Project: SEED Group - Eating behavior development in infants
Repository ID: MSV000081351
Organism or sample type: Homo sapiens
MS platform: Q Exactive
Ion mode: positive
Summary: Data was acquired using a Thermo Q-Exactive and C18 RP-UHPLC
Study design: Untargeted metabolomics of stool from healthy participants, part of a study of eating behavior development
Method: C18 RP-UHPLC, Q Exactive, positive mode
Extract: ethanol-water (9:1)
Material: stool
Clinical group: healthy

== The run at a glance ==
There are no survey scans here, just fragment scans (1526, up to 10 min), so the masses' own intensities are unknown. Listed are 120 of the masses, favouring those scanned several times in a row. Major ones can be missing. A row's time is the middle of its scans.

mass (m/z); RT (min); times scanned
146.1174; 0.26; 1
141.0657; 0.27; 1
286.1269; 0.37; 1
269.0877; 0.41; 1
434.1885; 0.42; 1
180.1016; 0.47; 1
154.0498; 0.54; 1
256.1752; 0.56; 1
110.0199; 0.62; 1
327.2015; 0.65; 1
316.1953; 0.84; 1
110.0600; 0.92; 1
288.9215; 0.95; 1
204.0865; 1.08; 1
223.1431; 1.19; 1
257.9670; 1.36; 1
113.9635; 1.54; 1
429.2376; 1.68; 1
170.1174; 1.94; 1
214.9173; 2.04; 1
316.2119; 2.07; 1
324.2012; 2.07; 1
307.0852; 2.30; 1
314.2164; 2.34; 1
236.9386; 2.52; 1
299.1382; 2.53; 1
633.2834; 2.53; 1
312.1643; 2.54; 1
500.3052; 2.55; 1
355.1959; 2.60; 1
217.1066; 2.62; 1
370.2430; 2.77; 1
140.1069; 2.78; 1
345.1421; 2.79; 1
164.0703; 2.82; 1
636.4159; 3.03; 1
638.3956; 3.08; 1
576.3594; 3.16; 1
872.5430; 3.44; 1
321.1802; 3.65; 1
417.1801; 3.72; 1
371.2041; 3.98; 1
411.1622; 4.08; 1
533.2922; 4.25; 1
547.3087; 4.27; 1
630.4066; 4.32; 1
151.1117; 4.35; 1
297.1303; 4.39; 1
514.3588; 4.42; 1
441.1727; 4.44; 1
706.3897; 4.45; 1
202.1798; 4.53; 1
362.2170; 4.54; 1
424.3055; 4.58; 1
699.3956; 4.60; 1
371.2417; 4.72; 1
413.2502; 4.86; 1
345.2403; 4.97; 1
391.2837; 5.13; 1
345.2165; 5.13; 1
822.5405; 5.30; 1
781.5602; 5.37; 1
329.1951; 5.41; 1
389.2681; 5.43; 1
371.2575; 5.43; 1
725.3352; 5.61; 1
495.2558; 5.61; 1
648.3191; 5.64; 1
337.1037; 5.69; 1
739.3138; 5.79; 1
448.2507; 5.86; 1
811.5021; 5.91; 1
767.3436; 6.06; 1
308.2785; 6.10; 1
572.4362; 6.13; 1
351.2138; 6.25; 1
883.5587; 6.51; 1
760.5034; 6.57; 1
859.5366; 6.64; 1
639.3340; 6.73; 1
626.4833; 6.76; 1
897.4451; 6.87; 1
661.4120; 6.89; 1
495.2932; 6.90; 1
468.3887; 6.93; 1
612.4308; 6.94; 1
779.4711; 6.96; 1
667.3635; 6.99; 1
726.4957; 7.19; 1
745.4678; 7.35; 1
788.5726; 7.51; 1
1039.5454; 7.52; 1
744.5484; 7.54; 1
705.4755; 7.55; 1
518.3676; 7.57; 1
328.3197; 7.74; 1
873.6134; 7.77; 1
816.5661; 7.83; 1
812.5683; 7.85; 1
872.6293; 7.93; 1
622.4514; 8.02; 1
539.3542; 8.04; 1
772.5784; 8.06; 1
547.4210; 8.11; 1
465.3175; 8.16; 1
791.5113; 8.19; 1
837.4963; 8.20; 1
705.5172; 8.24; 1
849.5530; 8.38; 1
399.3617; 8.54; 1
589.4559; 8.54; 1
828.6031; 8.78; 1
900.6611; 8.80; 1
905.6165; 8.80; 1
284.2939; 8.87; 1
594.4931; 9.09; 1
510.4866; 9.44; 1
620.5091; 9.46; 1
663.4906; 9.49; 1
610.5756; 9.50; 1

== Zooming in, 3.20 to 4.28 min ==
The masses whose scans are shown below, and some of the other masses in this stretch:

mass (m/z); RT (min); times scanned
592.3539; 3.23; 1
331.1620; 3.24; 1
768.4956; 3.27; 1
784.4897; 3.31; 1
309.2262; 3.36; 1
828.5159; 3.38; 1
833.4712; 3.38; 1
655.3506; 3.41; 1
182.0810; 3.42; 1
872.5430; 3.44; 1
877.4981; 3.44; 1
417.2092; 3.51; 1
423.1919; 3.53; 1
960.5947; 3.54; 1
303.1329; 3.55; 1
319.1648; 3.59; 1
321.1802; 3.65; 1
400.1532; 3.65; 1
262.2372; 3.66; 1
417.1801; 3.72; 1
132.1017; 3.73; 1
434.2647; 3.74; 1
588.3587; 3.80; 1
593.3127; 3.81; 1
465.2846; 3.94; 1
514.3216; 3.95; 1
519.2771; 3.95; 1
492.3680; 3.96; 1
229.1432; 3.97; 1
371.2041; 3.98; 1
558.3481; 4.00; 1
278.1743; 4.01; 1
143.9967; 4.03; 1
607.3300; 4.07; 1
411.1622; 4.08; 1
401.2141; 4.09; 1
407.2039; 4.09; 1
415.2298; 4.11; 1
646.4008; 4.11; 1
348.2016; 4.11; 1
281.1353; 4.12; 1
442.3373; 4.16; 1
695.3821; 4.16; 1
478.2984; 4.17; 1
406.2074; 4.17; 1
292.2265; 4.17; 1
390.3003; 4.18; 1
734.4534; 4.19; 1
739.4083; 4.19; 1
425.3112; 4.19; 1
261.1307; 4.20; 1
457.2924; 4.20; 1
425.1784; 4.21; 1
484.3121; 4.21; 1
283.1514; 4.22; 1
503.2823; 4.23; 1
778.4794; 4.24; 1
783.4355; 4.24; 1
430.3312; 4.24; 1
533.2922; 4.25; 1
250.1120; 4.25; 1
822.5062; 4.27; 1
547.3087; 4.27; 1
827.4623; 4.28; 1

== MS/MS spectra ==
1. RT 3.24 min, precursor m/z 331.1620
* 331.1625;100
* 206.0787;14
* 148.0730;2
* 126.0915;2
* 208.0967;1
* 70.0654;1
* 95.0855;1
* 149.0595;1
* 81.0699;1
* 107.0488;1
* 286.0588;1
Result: Ion formula probably C16H24N2NaO4+. This ion alone may not settle the call.
Fragment ions: 70.0654: C4H8N+; 81.0699: C6H9+; 95.0855: C7H11+; 107.0488: C7H7O+; 126.0915: C7H12NO+; 148.0730: C7H11NNaO+; 149.0595: C9H9O2+; 206.0787: C9H13NNaO3+; 208.0967: C11H14NO3+; 331.1625: C16H24N2NaO4+ (precursor)

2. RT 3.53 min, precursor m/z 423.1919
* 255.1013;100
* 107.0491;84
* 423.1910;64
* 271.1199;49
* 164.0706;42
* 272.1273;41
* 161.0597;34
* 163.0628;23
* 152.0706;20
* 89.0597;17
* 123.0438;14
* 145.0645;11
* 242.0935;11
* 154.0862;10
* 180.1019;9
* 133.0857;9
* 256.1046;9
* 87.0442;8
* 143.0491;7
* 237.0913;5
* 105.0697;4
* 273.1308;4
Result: Ion formula probably C24H27N2O5+.
Fragment ions: 87.0442: C4H7O2+; 107.0491: C7H7O+; 123.0438: C7H7O2+; 143.0491: C10H7O+; 145.0645: C10H9O+; 152.0706: C8H10NO2+; 154.0862: C8H12NO2+; 161.0597: C10H9O2+; 163.0628: C9H9NO2+•; 164.0706: C9H10NO2+; 180.1019: C10H14NO2+; 237.0913: C16H13O2+; 242.0935: C15H14O3+•; 255.1013: C16H15O3+; 271.1199: C16H17NO3+•; 272.1273: C16H18NO3+; 423.1910: C24H27N2O5+ (precursor)

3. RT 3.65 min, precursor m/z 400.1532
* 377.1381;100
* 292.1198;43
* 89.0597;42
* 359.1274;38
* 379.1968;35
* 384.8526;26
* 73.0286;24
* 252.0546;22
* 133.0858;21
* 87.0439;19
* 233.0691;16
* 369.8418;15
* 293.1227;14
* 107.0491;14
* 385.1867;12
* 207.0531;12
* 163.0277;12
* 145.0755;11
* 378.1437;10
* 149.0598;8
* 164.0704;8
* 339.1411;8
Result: Ion formula probably C25H22NO4+. This ion alone may not settle the call.

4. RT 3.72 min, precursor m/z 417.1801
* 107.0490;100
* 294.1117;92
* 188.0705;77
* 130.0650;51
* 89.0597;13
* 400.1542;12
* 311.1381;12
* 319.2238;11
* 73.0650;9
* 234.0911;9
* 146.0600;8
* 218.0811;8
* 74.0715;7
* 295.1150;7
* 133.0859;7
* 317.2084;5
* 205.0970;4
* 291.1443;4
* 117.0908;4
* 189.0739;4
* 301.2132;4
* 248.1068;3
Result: C25H25N2O4+; most likely C25H24N2O4 as [M+H]+. No structure assigned.
Fragment ions: 73.0650: C4H9O+; 107.0490: C7H7O+; 117.0908: C6H13O2+; 130.0650: C9H8N+; 146.0600: C9H8NO+; 188.0705: C11H10NO2+; 205.0970: C11H13N2O2+; 218.0811: C12H12NO3+; 234.0911: C16H12NO+; 294.1117: C18H16NO3+; 311.1381: C18H19N2O3+; 400.1542: C25H22NO4+

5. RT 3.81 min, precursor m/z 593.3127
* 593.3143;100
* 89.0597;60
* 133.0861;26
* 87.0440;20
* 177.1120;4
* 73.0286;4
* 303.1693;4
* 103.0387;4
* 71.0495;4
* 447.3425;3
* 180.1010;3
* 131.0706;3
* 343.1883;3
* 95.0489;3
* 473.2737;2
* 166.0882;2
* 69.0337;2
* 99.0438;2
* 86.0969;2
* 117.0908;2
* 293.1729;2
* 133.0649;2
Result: C26H50NaO13+; most likely C26H50O13 as [M+Na]+. No structure assigned. This ion alone may not settle the call.
Fragment ions: 71.0495: C4H7O+; 73.0286: C3H5O2+; 87.0440: C4H7O2+; 89.0597: C4H9O2+; 95.0489: C6H7O+; 103.0387: C4H7O3+; 131.0706: C6H11O3+; 177.1120: C8H17O4+; 593.3143: C26H50NaO13+ (precursor)

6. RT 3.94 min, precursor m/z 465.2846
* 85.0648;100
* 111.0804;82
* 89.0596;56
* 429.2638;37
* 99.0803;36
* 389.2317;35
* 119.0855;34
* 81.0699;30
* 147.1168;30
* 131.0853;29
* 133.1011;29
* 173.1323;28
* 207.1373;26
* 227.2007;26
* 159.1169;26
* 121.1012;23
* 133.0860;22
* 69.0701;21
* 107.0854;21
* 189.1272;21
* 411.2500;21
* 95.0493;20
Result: Composition C26H41O7+; not identified further.
Fragment ions: 69.0701: C5H9+; 81.0699: C6H9+; 85.0648: C5H9O+; 95.0493: C6H7O+; 99.0803: C6H11O+; 107.0854: C8H11+; 111.0804: C7H11O+; 119.0855: C9H11+; 121.1012: C9H13+; 131.0853: C10H11+; 147.1168: C11H15+; 159.1169: C12H15+; 173.1323: C13H17+; 189.1272: C13H17O+; 207.1373: C13H19O2+; 227.2007: C14H27O2+; 389.2317: C23H33O5+; 429.2638: C26H37O5+

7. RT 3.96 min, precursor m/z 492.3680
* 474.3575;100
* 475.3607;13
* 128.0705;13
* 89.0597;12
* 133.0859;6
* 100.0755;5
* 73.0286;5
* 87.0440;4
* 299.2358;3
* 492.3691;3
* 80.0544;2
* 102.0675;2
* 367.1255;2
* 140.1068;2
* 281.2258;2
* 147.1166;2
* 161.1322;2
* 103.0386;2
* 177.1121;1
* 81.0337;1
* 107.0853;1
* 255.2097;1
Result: C29H50NO5+; most likely C29H49NO5 as [M+H]+. No structure assigned. Class: Steroids and steroid derivatives.
Fragment ions: 73.0286: C3H5O2+; 100.0755: C5H10NO+; 128.0705: C6H10NO2+; 474.3575: C29H48NO4+; 492.3691: C29H50NO5+ (precursor)

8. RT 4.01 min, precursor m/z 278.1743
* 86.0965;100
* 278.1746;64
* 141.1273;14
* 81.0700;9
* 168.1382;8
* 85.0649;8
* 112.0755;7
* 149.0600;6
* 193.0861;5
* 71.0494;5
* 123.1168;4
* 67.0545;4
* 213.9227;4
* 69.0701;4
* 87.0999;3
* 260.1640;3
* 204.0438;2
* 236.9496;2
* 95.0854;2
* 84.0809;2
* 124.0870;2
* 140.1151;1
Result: Likely O=C(CCCCc1ccc(O)c(O)c1)N1CCCCC1 (C16H23NO3, [M+H]+). Class: Piperidines.
Fragment ions: 67.0545: C5H7+; 71.0494: C4H7O+; 81.0700: C6H9+; 85.0649: C5H9O+; 86.0965: C5H12N+ (piece *N1CCCCC1); 112.0755: C6H10NO+ (piece *C(=O)N1CCCCC1); 123.1168: C9H15+; 141.1273: C9H17O+; 149.0600: C9H9O2+; 168.1382: C10H18NO+ (piece *CCCCC(=O)N1CCCCC1); 193.0861: C11H13O3+ (piece *C(=O)CCCCc1ccc(O)c(O)c1); 278.1746: C16H24NO3+ (precursor)
Possible structures for C16H23NO3 [M+H]+ (probability): 0.77 O=C(CCCCc1ccc(O)c(O)c1)N1CCCCC1; 0.23 not listed

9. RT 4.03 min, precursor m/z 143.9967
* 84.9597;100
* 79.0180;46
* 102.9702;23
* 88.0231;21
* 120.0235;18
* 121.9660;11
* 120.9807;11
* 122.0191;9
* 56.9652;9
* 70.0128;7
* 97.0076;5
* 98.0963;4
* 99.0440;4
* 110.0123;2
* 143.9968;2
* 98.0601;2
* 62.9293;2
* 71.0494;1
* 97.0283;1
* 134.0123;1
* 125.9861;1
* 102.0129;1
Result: Reads as inorganic or metal-containing ion. This scan alone may not settle the call.

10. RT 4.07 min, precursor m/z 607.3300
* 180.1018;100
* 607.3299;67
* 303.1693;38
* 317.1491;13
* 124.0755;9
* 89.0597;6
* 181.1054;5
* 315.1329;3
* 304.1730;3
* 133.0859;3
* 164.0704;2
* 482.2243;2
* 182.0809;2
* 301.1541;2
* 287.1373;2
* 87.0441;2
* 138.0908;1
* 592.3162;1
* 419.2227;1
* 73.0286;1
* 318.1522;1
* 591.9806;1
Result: Ion formula probably C29H51O13+. This scan alone may not settle the call. Some main peaks are unassigned, so the spectrum may be mixed.

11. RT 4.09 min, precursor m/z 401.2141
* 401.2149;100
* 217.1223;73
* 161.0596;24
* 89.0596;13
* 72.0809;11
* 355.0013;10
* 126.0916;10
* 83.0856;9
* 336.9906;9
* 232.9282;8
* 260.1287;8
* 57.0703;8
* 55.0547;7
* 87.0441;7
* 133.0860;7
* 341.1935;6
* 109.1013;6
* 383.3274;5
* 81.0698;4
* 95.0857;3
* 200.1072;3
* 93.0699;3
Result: Ion formula probably C16H29N6O6+. The call may need more than this one scan.
Fragment ions: 55.0547: C4H7+; 57.0703: C4H9+; 72.0809: C4H10N+; 81.0698: C6H9+; 83.0856: C6H11+; 87.0441: C4H7O2+; 89.0596: C4H9O2+; 93.0699: C7H9+; 95.0857: C7H11+; 109.1013: C8H13+; 126.0916: C7H12NO+; 161.0596: C10H9O2+; 200.1072: C13H14NO+; 341.1935: C14H25N6O4+; 401.2149: C16H29N6O6+ (precursor)

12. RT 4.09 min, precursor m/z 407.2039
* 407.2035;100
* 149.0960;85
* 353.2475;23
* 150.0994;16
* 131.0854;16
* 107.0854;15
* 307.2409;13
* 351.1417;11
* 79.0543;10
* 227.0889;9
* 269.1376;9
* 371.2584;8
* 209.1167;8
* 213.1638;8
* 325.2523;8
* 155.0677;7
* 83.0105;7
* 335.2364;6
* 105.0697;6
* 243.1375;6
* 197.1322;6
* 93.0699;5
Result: C20H32NaO7+; most likely C20H32O7 as [M+Na]+. No structure assigned.
Fragment ions: 79.0543: C6H7+; 83.0105: C2H4NaO2+; 93.0699: C7H9+; 105.0697: C8H9+; 107.0854: C8H11+; 131.0854: C10H11+; 149.0960: C10H13O+; 155.0677: C6H12NaO3+; 197.1322: C15H17+; 209.1167: C12H17O3+; 213.1638: C16H21+; 227.0889: C9H16NaO5+; 269.1376: C14H21O5+; 351.1417: C16H24NaO7+; 407.2035: C20H32NaO7+ (precursor)

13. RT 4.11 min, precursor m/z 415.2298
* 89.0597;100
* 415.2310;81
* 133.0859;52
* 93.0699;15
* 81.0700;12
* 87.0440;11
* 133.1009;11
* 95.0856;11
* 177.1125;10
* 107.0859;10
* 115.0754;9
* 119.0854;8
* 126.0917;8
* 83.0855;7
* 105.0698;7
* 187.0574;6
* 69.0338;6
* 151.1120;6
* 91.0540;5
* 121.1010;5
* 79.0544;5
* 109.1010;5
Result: Ion formula probably C19H36NaO8+. This ion alone may not settle the call.
Fragment ions: 69.0338: C4H5O+; 79.0544: C6H7+; 81.0700: C6H9+; 83.0855: C6H11+; 87.0440: C4H7O2+; 89.0597: C4H9O2+; 91.0540: C7H7+; 93.0699: C7H9+; 95.0856: C7H11+; 105.0698: C8H9+; 107.0859: C8H11+; 109.1010: C8H13+; 115.0754: C6H11O2+; 119.0854: C9H11+; 121.1010: C9H13+; 151.1120: C10H15O+; 177.1125: C8H17O4+; 187.0574: C6H12NaO5+; 415.2310: C19H36NaO8+ (precursor)

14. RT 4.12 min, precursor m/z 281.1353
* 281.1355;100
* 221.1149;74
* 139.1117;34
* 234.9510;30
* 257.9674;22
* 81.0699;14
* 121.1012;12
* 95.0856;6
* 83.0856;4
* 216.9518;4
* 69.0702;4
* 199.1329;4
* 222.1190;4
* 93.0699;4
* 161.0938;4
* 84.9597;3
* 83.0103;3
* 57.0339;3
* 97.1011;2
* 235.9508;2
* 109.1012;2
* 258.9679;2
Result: C13H22NaO5+; most likely C13H22O5 as [M+Na]+. No structure assigned. This ion alone may not settle the call.
Fragment ions: 69.0702: C5H9+; 81.0699: C6H9+; 83.0103: C2H4NaO2+; 83.0856: C6H11+; 93.0699: C7H9+; 95.0856: C7H11+; 121.1012: C9H13+; 139.1117: C9H15O+; 161.0938: C9H14NaO+; 199.1329: C11H19O3+; 221.1149: C11H18NaO3+; 281.1355: C13H22NaO5+ (precursor)

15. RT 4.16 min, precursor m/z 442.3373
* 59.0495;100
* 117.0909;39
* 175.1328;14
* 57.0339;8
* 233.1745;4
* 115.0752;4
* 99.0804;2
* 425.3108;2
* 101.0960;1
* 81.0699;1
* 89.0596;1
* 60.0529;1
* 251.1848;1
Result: Likely PPG (7), CC(O)COC(C)COC(C)COC(C)COC(C)COC(C)COC(C)CO (C21H44O8, [M+NH4]+). Class: Organooxygen compounds.
Fragment ions: 57.0339: C3H5O+; 59.0495: C3H7O+; 117.0909: C6H13O2+; 175.1328: C9H19O3+; 233.1745: C12H25O4+
Possible structures for C21H44O8 [M+NH4]+ (probability): 0.86 PPG (7), CC(O)COC(C)COC(C)COC(C)COC(C)COC(C)COC(C)CO; 0.03 CC(O)COCC(C)OCC(C)OCC(C)OCC(C)OCC(C)OCC(C)O; 0.11 not listed

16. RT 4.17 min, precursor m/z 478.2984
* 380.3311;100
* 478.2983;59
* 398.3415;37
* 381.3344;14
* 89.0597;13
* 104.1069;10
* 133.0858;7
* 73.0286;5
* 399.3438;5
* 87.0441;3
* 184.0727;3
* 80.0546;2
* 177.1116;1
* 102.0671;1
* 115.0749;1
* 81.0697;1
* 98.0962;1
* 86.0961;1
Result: Ion formula probably C27H44NO4S+. Class: Steroids and steroid derivatives.
Fragment ions: 73.0286: C3H5O2+; 104.1069: C5H14NO+; 380.3311: C27H42N+; 398.3415: C27H44NO+; 478.2983: C27H44NO4S+ (precursor)

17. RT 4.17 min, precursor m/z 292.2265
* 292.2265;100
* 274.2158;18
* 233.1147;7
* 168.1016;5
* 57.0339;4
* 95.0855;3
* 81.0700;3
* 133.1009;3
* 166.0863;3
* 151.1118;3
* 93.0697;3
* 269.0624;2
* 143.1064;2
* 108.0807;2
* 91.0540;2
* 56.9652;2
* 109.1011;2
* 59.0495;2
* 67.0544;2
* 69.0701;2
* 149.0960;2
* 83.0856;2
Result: Composition C18H30NO2+; not identified further.
Fragment ions: 57.0339: C3H5O+; 59.0495: C3H7O+; 67.0544: C5H7+; 69.0701: C5H9+; 81.0700: C6H9+; 83.0856: C6H11+; 91.0540: C7H7+; 93.0697: C7H9+; 95.0855: C7H11+; 108.0807: C7H10N+; 109.1011: C8H13+; 143.1064: C8H15O2+; 149.0960: C10H13O+; 151.1118: C10H15O+; 166.0863: C9H12NO2+; 168.1016: C9H14NO2+; 274.2158: C18H28NO+; 292.2265: C18H30NO2+ (precursor)

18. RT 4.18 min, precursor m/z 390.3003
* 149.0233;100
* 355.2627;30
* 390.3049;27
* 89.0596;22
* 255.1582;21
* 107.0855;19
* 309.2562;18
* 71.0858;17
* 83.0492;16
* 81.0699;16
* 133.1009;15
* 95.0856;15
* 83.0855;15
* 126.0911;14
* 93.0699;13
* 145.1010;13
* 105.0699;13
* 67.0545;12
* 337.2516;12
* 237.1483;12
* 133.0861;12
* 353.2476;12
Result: Ion formula probably C24H40NO3+.
Fragment ions: 67.0545: C5H7+; 71.0858: C5H11+; 81.0699: C6H9+; 83.0492: C5H7O+; 83.0855: C6H11+; 93.0699: C7H9+; 95.0856: C7H11+; 105.0699: C8H9+; 107.0855: C8H11+; 126.0911: C7H12NO+; 145.1010: C11H13+; 149.0233: C8H5O3+; 237.1483: C14H21O3+; 309.2562: C23H33+; 337.2516: C24H33O+; 355.2627: C24H35O2+

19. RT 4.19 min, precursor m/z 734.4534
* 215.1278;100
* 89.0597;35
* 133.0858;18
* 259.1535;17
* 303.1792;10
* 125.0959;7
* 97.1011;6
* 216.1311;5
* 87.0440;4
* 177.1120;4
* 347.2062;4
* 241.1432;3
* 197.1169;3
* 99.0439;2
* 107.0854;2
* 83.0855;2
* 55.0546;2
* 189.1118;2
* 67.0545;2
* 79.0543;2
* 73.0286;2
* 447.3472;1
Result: C33H68NO16+; most likely C33H64O16 as [M+NH4]+. No structure assigned.
Fragment ions: 87.0440: C4H7O2+; 89.0597: C4H9O2+; 97.1011: C7H13+; 125.0959: C8H13O+; 177.1120: C8H17O4+; 215.1278: C11H19O4+; 259.1535: C13H23O5+; 303.1792: C15H27O6+

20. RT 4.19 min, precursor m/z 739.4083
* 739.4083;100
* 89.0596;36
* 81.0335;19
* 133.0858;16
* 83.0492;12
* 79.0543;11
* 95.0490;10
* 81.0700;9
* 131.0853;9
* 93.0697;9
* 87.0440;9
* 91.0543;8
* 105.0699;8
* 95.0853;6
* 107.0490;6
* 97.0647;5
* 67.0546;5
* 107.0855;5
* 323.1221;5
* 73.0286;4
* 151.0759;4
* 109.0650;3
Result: Appears at about the same time as scan 19, and the two masses fit one molecule, C33H64O16, as [M+NH4]+ there and [M+Na]+ here. So this ion is probably C33H64NaO16+.
Fragment ions: 67.0546: C5H7+; 73.0286: C3H5O2+; 79.0543: C6H7+; 81.0335: C5H5O+; 81.0700: C6H9+; 83.0492: C5H7O+; 87.0440: C4H7O2+; 89.0596: C4H9O2+; 91.0543: C7H7+; 93.0697: C7H9+; 95.0490: C6H7O+; 95.0853: C7H11+; 97.0647: C6H9O+; 105.0699: C8H9+; 107.0490: C7H7O+; 107.0855: C8H11+; 109.0650: C7H9O+; 131.0853: C10H11+; 151.0759: C9H11O2+; 739.4083: C33H64NaO16+ (precursor)

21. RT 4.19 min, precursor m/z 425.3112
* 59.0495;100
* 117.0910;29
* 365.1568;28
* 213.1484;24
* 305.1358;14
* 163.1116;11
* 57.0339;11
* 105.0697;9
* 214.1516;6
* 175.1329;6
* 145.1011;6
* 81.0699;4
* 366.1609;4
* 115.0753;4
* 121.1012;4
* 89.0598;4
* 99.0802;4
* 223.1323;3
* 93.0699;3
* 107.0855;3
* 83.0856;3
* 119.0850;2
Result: Appears at about the same time as scan 15, and the two masses fit one molecule, C21H44O8, as [M+NH4]+ there and [M+H]+ here. [M+H]+ of C21H44O8; probably PPG (7), CC(O)COC(C)COC(C)COC(C)COC(C)COC(C)COC(C)CO or a near isomer. Class: Organooxygen compounds.
Fragment ions: 57.0339: C3H5O+; 59.0495: C3H7O+; 81.0699: C6H9+; 105.0697: C8H9+; 117.0910: C6H13O2+; 145.1011: C11H13+; 163.1116: C11H15O+; 175.1329: C9H19O3+; 213.1484: C12H21O3+
Possible structures for C21H44O8 [M+H]+ (probability): 0.40 PPG (7), CC(O)COC(C)COC(C)COC(C)COC(C)COC(C)COC(C)CO; 0.60 not listed

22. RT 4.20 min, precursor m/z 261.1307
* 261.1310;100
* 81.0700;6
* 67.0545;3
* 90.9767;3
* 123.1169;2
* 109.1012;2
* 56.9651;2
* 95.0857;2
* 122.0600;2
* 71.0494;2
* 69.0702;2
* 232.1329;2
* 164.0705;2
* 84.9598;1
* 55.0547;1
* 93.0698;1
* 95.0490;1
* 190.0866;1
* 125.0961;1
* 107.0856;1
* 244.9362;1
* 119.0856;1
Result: Tentatively pentaethylene glycol, OCCOCCOCCOCCOCCO (C10H22O6, [M+Na]+). Class: Organooxygen compounds. This ion alone may not settle the call.
Fragment ions: 55.0547: C4H7+; 67.0545: C5H7+; 69.0702: C5H9+; 71.0494: C4H7O+; 81.0700: C6H9+; 93.0698: C7H9+; 95.0490: C6H7O+; 95.0857: C7H11+; 107.0856: C8H11+; 109.1012: C8H13+; 119.0856: C9H11+; 123.1169: C9H15+; 125.0961: C8H13O+; 261.1310: C10H22NaO6+ (precursor)

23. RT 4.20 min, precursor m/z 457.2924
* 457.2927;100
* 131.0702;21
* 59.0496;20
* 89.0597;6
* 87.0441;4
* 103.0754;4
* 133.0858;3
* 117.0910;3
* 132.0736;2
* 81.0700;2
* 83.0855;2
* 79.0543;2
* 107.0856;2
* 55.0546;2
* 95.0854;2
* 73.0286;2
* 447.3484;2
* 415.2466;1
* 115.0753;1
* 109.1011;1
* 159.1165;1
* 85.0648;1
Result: Small ions: 159.1165 C12H15+, 131.0702 C6H11O3+, 117.0910 C6H13O2+, 115.0753 C6H11O2+, 109.1011 C8H13+, 107.0856 C8H11+, 103.0754 C5H11O2+, 95.0854 C7H11+, 89.0597 C4H9O2+, 87.0441 C4H7O2+, 85.0648 C5H9O+, 83.0855 C6H11+, 81.0700 C6H9+, 79.0543 C6H7+, 73.0286 C3H5O2+, 59.0496 C3H7O+, 55.0546 C4H7+. Often a marker: 89.0597 (polyethylene glycol unit); isomers are possible. No confident formula. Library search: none.

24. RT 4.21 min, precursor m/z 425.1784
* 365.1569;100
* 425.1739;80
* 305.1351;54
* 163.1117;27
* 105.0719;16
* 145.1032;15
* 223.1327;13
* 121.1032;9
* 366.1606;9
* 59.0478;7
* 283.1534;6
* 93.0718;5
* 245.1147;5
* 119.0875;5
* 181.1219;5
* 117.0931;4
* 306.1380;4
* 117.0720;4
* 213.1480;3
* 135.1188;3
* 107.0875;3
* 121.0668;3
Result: Mass differences fit C2H4O2 to 365.1569. Small ions: 163.1117 C11H15O+. No confident formula. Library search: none.

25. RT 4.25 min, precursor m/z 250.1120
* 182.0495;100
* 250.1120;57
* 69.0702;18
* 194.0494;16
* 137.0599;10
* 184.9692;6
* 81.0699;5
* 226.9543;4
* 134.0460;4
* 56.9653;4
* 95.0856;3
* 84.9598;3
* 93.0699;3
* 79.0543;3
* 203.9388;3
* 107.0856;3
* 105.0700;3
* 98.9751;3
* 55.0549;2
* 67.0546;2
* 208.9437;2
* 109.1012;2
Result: C11H16N5S+; most likely C11H15N5S as [M+H]+. No structure assigned.
Fragment ions: 69.0702: C5H9+; 81.0699: C6H9+; 182.0495: C6H8N5S+; 194.0494: C7H8N5S+; 250.1120: C11H16N5S+ (precursor)
Possible structures for C11H15N5S [M+H]+ (probability): 0.52 N-(3-methylbut-2-enyl)-2-methylsulfanyl-7H-purin-6-amine, CSc1nc(NCC=C(C)C)c2[nH]cnc2n1; 0.48 not listed

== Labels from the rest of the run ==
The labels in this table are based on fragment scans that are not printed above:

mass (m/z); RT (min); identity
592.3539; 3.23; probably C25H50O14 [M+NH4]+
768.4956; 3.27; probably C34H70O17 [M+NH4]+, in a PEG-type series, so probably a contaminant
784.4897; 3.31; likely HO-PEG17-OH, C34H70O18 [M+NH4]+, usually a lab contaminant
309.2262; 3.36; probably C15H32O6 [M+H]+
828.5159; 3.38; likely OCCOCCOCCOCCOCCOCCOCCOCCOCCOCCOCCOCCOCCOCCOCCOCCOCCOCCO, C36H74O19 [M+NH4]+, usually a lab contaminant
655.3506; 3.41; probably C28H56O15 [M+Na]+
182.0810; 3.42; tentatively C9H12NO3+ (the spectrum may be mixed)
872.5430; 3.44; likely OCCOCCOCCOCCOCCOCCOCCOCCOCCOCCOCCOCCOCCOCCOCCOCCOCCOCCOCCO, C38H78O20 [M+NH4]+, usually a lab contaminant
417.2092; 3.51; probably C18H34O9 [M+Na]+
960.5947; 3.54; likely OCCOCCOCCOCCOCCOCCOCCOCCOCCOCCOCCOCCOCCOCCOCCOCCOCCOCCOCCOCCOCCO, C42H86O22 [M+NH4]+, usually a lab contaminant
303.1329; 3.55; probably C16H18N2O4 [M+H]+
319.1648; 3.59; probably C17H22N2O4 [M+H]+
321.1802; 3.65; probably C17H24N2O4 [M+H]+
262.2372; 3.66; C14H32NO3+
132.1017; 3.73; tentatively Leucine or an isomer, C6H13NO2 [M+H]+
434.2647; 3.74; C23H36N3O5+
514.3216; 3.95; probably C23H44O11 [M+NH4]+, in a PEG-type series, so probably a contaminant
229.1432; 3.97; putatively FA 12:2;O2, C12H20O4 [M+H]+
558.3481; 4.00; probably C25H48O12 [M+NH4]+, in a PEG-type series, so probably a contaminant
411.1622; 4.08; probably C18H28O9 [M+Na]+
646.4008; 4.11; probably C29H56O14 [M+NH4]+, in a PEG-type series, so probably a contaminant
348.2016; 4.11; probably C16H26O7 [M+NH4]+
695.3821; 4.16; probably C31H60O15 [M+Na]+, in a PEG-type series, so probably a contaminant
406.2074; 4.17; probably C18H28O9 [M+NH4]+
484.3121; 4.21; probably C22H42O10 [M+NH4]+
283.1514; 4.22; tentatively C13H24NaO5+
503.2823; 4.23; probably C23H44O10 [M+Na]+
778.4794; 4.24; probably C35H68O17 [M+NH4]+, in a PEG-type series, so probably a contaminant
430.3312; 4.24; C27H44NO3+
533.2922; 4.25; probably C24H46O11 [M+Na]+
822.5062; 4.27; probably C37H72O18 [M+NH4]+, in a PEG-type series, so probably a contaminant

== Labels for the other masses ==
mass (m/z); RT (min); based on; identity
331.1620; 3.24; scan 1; tentatively C16H24N2NaO4+
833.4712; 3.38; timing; probably [M+Na]+ of the molecule that gives 828.5159 (C36H74O19), usually a lab contaminant
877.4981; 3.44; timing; probably [M+Na]+ of the molecule that gives 872.5430 (C38H78O20), usually a lab contaminant
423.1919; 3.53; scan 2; tentatively C24H27N2O5+
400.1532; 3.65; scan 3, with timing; probably [M+H-NH3]+ of the molecule that gives 417.1801 (C25H24N2O4)
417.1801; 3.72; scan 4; probably C25H24N2O4 [M+H]+
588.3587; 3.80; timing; probably [M+NH4]+ of the molecule that gives 593.3127 (C26H50O13)
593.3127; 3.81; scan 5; probably C26H50O13 [M+Na]+
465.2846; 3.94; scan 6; C26H41O7+
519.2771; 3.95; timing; probably [M+Na]+ of the molecule that gives 514.3216 (C23H44O11), in a PEG-type series, so probably a contaminant
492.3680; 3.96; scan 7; probably C29H49NO5 [M+H]+
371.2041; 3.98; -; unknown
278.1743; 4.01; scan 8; likely O=C(CCCCc1ccc(O)c(O)c1)N1CCCCC1, C16H23NO3 [M+H]+
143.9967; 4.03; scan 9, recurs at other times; probably an inorganic or metal-containing ion (perhaps background, or a peak's tail)
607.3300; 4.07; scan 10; tentatively C29H51O13+ (the spectrum may be mixed), in a PEG-type series, so probably a contaminant
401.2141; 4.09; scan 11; tentatively C16H29N6O6+
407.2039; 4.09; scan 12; probably C20H32O7 [M+Na]+
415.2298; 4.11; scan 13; tentatively C19H36NaO8+
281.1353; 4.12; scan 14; probably C13H22O5 [M+Na]+
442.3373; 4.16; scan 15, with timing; probably [M+NH4]+ of the molecule that gives 425.3112 (likely PPG (7) or an isomer), usually a lab contaminant
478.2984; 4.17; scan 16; tentatively C27H44NO4S+
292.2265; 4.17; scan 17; C18H30NO2+
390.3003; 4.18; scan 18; tentatively C24H40NO3+
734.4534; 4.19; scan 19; probably C33H64O16 [M+NH4]+, in a PEG-type series, so probably a contaminant
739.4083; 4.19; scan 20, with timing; probably [M+Na]+ of the molecule that gives 734.4534 (C33H64O16), in a PEG-type series, so probably a contaminant
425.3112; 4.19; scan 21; likely PPG (7) or an isomer, C21H44O8 [M+H]+, usually a lab contaminant
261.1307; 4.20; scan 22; tentatively pentaethylene glycol, C10H22O6 [M+Na]+, usually a lab contaminant
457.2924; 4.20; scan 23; unknown
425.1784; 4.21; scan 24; unknown
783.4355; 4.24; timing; probably [M+Na]+ of the molecule that gives 778.4794 (C35H68O17), in a PEG-type series, so probably a contaminant
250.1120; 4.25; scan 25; probably C11H15N5S [M+H]+
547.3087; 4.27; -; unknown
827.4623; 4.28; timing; probably [M+Na]+ of the molecule that gives 822.5062 (C37H72O18), in a PEG-type series, so probably a contaminant

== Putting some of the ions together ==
- At 3.38 min, 2 masses probably come from one molecule, likely OCCOCCOCCOCCOCCOCCOCCOCCOCCOCCOCCOCCOCCOCCOCCOCCOCCOCCO (C36H74O19), usually a lab contaminant: 828.5159 [M+NH4]+ and 833.4712 [M+Na]+.
- At 3.44 min, 2 masses probably come from one molecule, likely OCCOCCOCCOCCOCCOCCOCCOCCOCCOCCOCCOCCOCCOCCOCCOCCOCCOCCOCCO (C38H78O20), usually a lab contaminant: 872.5430 [M+NH4]+ and 877.4981 [M+Na]+.
- At 3.72 min, 2 masses probably come from one molecule, C25H24N2O4: 417.1801 [M+H]+ and 400.1532 [M+H-NH3]+.
- At 3.81 min, 2 masses probably come from one molecule, C26H50O13: 593.3127 [M+Na]+ and 588.3587 [M+NH4]+.
- At 3.95 min, 2 masses probably come from one molecule, C23H44O11, in a PEG-type series, so probably a contaminant: 514.3216 [M+NH4]+ and 519.2771 [M+Na]+.
- At 4.19 min, 2 masses probably come from one molecule, C33H64O16, in a PEG-type series, so probably a contaminant: 734.4534 [M+NH4]+ and 739.4083 [M+Na]+.
- At 4.19 min, 2 masses probably come from one molecule, likely PPG (7) or an isomer (C21H44O8), usually a lab contaminant: 425.3112 [M+H]+ and 442.3373 [M+NH4]+.
- At 4.24 min, 2 masses probably come from one molecule, C35H68O17, in a PEG-type series, so probably a contaminant: 778.4794 [M+NH4]+ and 783.4355 [M+Na]+.
- At 4.27 min, 2 masses probably come from one molecule, C37H72O18, in a PEG-type series, so probably a contaminant: 822.5062 [M+NH4]+ and 827.4623 [M+Na]+.